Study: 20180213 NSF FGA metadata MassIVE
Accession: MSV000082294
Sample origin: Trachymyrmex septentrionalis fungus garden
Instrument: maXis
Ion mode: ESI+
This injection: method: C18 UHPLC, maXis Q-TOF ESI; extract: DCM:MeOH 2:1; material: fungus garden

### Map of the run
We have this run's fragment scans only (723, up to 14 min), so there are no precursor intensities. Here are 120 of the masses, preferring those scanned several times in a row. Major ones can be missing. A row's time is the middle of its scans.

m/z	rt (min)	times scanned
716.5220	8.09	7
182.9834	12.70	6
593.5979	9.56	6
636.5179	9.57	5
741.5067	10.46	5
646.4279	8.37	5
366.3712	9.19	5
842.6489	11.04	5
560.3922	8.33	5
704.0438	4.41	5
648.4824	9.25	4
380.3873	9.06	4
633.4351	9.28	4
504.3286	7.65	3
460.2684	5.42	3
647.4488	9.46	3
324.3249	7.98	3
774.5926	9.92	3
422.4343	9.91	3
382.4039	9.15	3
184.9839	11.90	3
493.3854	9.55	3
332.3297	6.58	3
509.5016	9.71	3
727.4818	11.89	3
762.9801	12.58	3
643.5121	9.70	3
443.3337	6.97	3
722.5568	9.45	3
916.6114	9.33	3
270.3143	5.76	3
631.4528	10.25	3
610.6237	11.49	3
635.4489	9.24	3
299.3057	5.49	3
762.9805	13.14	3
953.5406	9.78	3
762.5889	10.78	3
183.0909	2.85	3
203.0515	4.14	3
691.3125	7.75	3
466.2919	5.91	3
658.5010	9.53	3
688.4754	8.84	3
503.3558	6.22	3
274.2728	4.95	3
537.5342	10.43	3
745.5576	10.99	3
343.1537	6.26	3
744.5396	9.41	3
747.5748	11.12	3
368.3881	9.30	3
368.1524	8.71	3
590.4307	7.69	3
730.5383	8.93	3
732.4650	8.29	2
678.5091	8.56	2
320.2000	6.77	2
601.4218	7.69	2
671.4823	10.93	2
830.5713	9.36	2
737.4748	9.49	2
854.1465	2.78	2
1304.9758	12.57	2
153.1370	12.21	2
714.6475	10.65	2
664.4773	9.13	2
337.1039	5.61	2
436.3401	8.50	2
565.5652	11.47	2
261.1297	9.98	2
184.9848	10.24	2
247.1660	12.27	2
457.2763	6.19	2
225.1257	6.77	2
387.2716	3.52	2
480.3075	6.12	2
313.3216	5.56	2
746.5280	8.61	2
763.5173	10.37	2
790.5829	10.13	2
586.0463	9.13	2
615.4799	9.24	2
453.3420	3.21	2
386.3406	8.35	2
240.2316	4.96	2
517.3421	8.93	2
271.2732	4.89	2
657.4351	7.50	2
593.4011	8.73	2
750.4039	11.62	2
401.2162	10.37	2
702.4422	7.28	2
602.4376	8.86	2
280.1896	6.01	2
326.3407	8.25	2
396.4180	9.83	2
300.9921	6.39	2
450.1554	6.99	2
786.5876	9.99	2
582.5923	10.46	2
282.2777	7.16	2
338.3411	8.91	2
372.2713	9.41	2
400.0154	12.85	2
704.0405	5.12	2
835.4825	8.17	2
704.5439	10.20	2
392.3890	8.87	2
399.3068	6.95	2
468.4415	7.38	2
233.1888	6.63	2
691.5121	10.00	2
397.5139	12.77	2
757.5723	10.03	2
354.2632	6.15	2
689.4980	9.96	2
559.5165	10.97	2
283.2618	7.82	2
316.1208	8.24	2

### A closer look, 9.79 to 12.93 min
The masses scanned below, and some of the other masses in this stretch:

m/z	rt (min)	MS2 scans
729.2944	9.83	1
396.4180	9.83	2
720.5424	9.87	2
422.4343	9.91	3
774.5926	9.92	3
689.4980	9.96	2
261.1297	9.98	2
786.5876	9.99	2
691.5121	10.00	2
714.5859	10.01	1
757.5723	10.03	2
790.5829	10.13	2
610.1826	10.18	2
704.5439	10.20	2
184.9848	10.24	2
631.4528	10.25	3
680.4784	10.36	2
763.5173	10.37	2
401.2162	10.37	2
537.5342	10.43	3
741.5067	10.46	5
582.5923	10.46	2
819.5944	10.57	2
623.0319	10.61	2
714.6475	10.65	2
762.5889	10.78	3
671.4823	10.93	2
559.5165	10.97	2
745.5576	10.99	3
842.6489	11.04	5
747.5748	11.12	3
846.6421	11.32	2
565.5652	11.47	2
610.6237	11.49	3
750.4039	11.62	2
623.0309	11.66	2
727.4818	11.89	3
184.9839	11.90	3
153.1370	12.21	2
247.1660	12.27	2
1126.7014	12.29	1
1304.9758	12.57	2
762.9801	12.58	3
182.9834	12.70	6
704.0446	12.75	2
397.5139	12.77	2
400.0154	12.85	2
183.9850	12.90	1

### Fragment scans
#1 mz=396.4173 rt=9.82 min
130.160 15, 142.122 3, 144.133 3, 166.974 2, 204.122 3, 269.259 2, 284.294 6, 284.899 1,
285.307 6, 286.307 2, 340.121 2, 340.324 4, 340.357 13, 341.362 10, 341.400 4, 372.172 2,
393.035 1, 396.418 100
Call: Ion formula probably C26H54NO+.

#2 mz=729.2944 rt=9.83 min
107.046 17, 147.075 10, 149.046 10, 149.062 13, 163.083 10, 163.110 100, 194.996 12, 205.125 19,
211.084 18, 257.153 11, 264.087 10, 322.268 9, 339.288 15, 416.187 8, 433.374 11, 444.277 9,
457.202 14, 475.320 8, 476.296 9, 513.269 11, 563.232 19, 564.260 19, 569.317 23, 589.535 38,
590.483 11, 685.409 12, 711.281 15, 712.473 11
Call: Mass differences fit H2O to 711.281. Small ions: 147.075 C5H11N2O3+. No confident formula. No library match.

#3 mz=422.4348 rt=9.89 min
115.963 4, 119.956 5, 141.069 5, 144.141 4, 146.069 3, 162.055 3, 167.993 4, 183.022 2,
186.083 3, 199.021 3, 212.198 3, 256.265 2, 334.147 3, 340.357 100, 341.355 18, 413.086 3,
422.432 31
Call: Ion formula probably C28H56NO+. This scan alone may not settle the call.
Assigned peaks:
- 340.357 = C22H46NO+
- 422.432 = precursor
Ranked candidates for C28H55NO [M+H]+:
- N-cyclohexyldocosanamide, CCCCCCCCCCCCCCCCCCCCCC(=O)NC1CCCCC1, p=29%
- not listed, p=71%

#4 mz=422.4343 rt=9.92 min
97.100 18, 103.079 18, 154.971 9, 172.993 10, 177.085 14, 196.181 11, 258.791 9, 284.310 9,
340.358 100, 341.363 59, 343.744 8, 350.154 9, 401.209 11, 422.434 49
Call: C28H56NO+; most likely C28H55NO as [M+H]+. No structure assigned. This scan alone may not settle the call.
Assigned peaks:
- 97.100 = C7H13+
- 340.358 = C22H46NO+
- 422.434 = precursor
Ranked candidates for C28H55NO [M+H]+:
- N-cyclohexyldocosanamide, CCCCCCCCCCCCCCCCCCCCCC(=O)NC1CCCCC1, p=28%
- not listed, p=72%

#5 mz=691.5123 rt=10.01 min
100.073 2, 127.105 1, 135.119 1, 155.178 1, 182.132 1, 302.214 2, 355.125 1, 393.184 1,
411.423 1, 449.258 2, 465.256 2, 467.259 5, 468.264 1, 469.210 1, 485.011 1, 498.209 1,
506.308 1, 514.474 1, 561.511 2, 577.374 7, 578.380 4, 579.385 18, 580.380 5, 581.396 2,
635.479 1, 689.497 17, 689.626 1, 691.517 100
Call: Ion formula probably C39H72NaO8+. Another ion of the same compound would help confirm this.
Assigned peaks:
- 155.178 = C11H23+
- 467.259 = C23H40NaO8+
- 561.511 = C33H69O6+
- 577.374 = C31H54NaO8+
- 579.385 = C31H56NaO8+
- 581.396 = C31H58NaO8+
- 635.479 = C36H68NaO7+
- 691.517 = precursor

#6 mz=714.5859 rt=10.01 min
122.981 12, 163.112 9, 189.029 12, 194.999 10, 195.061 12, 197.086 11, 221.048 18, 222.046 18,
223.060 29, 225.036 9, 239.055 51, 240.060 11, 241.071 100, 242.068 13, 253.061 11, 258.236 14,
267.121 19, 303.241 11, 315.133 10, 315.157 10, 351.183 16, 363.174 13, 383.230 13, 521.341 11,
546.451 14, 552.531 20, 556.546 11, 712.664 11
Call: Ion formula probably C41H80NO8+.
Assigned peaks:
- 163.112 = C11H15O+
- 223.060 = C11H11O5+
- 239.055 = C11H11O6+
- 241.071 = C11H13O6+
- 267.121 = C14H19O5+
- 315.157 = C19H23O4+
- 552.531 = C35H70NO3+
- 556.546 = C38H70NO+

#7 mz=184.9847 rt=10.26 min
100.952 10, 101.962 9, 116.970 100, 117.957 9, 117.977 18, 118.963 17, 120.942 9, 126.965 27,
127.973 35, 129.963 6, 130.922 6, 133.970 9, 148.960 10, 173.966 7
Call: Likely inorganic or metal-containing ion.

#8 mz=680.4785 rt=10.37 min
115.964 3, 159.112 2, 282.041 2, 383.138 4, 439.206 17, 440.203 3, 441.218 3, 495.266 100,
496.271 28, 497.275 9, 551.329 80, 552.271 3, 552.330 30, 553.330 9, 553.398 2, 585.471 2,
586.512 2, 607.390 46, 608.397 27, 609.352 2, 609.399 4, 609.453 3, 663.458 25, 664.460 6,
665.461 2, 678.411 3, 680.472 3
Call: [M+NH4]+ of C42H63O4P, probably Tris(2,4-di-tert-butylphenyl)phosphate, CC(C)(C)c1ccc(OP(=O)(Oc2ccc(C(C)(C)C)cc2C(C)(C)C)Oc2ccc(C(C)(C)C)cc2C(C)(C)C)c(C(C)(C)C)c1. Likely class: Organic phosphoric acids and derivatives.
Assigned peaks:
- 439.206 = C26H32O4P+
- 495.266 = C30H40O4P+
- 551.329 = C34H48O4P+
- 607.390 = C38H56O4P+
- 663.458 = C42H64O4P+
- 680.472 = precursor
Ranked candidates for C42H63O4P [M+NH4]+:
- Tris(2,4-di-tert-butylphenyl)phosphate, CC(C)(C)c1ccc(OP(=O)(Oc2ccc(C(C)(C)C)cc2C(C)(C)C)Oc2ccc(C(C)(C)C)cc2C(C)(C)C)c(C(C)(C)C)c1, p=79%
- not listed, p=21%

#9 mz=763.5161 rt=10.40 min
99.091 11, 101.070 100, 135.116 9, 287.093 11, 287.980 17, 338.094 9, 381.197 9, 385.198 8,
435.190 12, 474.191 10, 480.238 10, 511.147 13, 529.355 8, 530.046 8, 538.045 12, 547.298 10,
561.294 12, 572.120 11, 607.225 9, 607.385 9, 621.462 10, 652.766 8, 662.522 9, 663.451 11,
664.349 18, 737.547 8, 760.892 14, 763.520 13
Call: Small ions: 101.070 C4H9N2O+, 99.091 C5H11N2+. No confident formula. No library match.

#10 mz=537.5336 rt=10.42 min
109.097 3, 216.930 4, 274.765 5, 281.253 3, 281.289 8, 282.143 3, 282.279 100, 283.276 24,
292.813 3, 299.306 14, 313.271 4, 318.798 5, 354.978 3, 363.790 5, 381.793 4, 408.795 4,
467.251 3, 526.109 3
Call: C34H69N2O2+; most likely C34H68N2O2 as [M+H]+. No structure assigned. This scan alone may not settle the call.
Assigned peaks:
- 282.279 = C18H36NO+
- 283.276 = C17H35N2O+
- 299.306 = C18H39N2O+
Ranked candidates for C34H68N2O2 [M+H]+:
- N-[2-(hexadecanoylamino)ethyl]hexadecanamide, CCCCCCCCCCCCCCCC(=O)NCCNC(=O)CCCCCCCCCCCCCCC, p=45%
- not listed, p=55%

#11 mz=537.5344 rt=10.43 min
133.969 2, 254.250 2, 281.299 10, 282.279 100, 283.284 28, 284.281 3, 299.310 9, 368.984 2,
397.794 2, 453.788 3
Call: [M+H]+ of C34H68N2O2; a weak lead is N-[2-(hexadecanoylamino)ethyl]hexadecanamide, CCCCCCCCCCCCCCCC(=O)NCCNC(=O)CCCCCCCCCCCCCCC or something close to it. Likely class: Fatty Acyls. This scan alone may not settle the call.
Assigned peaks:
- 282.279 = C18H36NO+

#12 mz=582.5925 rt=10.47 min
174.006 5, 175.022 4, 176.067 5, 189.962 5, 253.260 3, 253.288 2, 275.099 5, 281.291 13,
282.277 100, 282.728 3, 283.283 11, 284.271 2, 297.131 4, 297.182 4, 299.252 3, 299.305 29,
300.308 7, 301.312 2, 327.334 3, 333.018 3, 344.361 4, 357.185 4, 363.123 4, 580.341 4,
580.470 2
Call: [M+NH4]+ of C36H72N2O2; a weak lead is N-[2-(hexadecanoylamino)ethyl]octadecanamide, CCCCCCCCCCCCCCCCCC(=O)NCCNC(=O)CCCCCCCCCCCCCCC or something close to it. This scan alone may not settle the call.
Assigned peaks:
- 282.277 = C18H36NO+
- 299.305 = C18H39N2O+
- 344.361 = C20H46N3O+

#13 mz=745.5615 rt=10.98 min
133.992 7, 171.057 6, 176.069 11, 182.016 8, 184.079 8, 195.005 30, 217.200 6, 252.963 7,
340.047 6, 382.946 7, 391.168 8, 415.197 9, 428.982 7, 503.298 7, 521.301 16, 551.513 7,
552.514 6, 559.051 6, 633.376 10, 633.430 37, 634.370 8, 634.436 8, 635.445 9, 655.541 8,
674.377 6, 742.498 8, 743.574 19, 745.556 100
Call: Ion formula probably C45H77O8+.

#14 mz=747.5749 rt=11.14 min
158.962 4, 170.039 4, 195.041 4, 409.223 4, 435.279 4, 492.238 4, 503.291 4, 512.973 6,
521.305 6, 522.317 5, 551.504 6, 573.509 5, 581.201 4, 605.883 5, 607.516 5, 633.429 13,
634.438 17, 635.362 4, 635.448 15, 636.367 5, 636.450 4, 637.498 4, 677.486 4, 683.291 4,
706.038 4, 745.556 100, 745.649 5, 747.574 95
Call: Tentative formulas, best first: C43H80NaO8+ 0.10. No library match.

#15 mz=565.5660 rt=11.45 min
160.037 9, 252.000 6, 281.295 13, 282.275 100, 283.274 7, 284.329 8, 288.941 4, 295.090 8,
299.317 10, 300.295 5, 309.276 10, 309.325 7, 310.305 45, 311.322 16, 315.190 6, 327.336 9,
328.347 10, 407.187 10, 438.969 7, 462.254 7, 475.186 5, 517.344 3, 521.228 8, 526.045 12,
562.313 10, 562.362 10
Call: The ion is C36H73N2O2+. This scan alone may not settle the call. Some main peaks are unassigned, so the spectrum may be mixed.

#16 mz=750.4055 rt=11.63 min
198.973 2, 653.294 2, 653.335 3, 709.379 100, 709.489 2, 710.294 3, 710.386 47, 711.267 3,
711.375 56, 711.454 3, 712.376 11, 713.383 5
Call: Tentative formulas, best first: C39H60NO13+ 0.17. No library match.

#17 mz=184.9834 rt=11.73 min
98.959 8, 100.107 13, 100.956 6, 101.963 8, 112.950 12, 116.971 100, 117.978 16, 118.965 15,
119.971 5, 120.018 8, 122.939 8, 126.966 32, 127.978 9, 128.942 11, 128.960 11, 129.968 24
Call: Likely inorganic or metal-containing ion.

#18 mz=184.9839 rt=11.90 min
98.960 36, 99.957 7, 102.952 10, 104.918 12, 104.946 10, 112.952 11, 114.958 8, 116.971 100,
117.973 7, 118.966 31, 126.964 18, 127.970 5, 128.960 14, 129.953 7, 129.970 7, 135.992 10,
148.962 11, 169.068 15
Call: Likely inorganic or metal-containing ion.

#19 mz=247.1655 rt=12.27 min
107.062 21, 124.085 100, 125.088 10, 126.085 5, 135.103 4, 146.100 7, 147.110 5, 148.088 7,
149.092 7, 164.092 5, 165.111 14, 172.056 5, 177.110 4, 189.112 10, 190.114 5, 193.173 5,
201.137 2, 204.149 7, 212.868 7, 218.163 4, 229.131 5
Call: The ion is C12H19N6+. This scan alone may not settle the call.
Assigned peaks:
- 124.085 = C6H10N3+
- 148.088 = C8H10N3+
- 164.092 = C7H10N5+
- 189.112 = C10H13N4+

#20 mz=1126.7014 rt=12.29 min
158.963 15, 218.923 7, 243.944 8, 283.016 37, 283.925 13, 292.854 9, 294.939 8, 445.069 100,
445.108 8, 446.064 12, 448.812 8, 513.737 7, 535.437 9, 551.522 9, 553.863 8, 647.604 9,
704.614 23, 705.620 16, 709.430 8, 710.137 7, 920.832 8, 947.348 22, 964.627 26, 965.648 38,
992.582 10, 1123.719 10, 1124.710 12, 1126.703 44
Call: C54H106NNaO19P+; most likely C54H106NO19P as [M+Na]+. No structure assigned. Another ion of the same compound would help confirm this.
Assigned peaks:
- 243.944 = CH4NNaO10P+
- 705.620 = C41H85O8+
- 1126.703 = precursor

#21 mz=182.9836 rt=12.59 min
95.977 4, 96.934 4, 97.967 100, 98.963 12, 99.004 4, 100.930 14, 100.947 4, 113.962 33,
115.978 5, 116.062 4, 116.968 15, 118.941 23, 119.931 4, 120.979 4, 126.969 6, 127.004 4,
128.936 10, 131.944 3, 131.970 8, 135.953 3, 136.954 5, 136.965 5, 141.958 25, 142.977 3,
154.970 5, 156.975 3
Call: Likely inorganic or metal-containing ion.

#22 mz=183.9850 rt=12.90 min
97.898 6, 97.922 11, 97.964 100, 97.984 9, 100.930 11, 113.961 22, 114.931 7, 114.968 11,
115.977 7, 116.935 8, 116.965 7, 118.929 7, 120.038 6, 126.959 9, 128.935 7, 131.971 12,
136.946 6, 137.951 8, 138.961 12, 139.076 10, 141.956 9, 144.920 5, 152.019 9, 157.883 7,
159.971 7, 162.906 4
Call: Likely inorganic or metal-containing ion. This scan alone may not settle the call.

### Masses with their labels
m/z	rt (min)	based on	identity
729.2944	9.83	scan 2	unassigned
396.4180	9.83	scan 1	tentatively C26H54NO+
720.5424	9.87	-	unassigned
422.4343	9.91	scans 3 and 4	probably C28H55NO [M+H]+
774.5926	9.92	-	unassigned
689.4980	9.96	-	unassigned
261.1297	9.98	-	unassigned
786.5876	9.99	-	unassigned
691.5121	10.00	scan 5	tentatively C39H72NaO8+
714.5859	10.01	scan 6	tentatively C41H80NO8+
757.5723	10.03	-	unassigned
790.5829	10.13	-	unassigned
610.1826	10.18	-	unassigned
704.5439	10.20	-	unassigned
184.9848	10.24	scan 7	probably an inorganic or metal-containing ion
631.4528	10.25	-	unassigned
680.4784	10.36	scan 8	likely Tris(2,4-di-tert-butylphenyl)phosphate, C42H63O4P [M+NH4]+, usually a lab contaminant
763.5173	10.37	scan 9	unassigned
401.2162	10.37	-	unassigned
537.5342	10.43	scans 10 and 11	tentatively N-[2-(hexadecanoylamino)ethyl]hexadecanamide or an isomer, C34H68N2O2 [M+H]+, usually a lab contaminant
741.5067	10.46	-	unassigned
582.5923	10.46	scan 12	tentatively N-[2-(hexadecanoylamino)ethyl]octadecanamide or an isomer, C36H72N2O2 [M+NH4]+, usually a lab contaminant
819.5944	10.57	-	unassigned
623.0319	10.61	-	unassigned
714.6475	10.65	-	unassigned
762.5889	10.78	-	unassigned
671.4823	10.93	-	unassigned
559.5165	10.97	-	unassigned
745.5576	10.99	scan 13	tentatively C45H77O8+
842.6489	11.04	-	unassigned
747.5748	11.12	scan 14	unassigned
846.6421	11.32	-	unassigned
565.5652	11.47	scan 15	probably C36H73N2O2+ (the spectrum may be mixed)
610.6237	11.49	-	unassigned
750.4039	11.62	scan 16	unassigned
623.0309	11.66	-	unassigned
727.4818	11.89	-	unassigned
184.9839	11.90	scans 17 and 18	probably an inorganic or metal-containing ion
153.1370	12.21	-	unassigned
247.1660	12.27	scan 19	probably C12H19N6+
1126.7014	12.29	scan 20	probably C54H106NO19P [M+Na]+
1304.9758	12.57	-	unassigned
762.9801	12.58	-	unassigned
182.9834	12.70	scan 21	probably an inorganic or metal-containing ion
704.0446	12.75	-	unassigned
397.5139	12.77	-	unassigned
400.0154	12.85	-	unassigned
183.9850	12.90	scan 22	probably an inorganic or metal-containing ion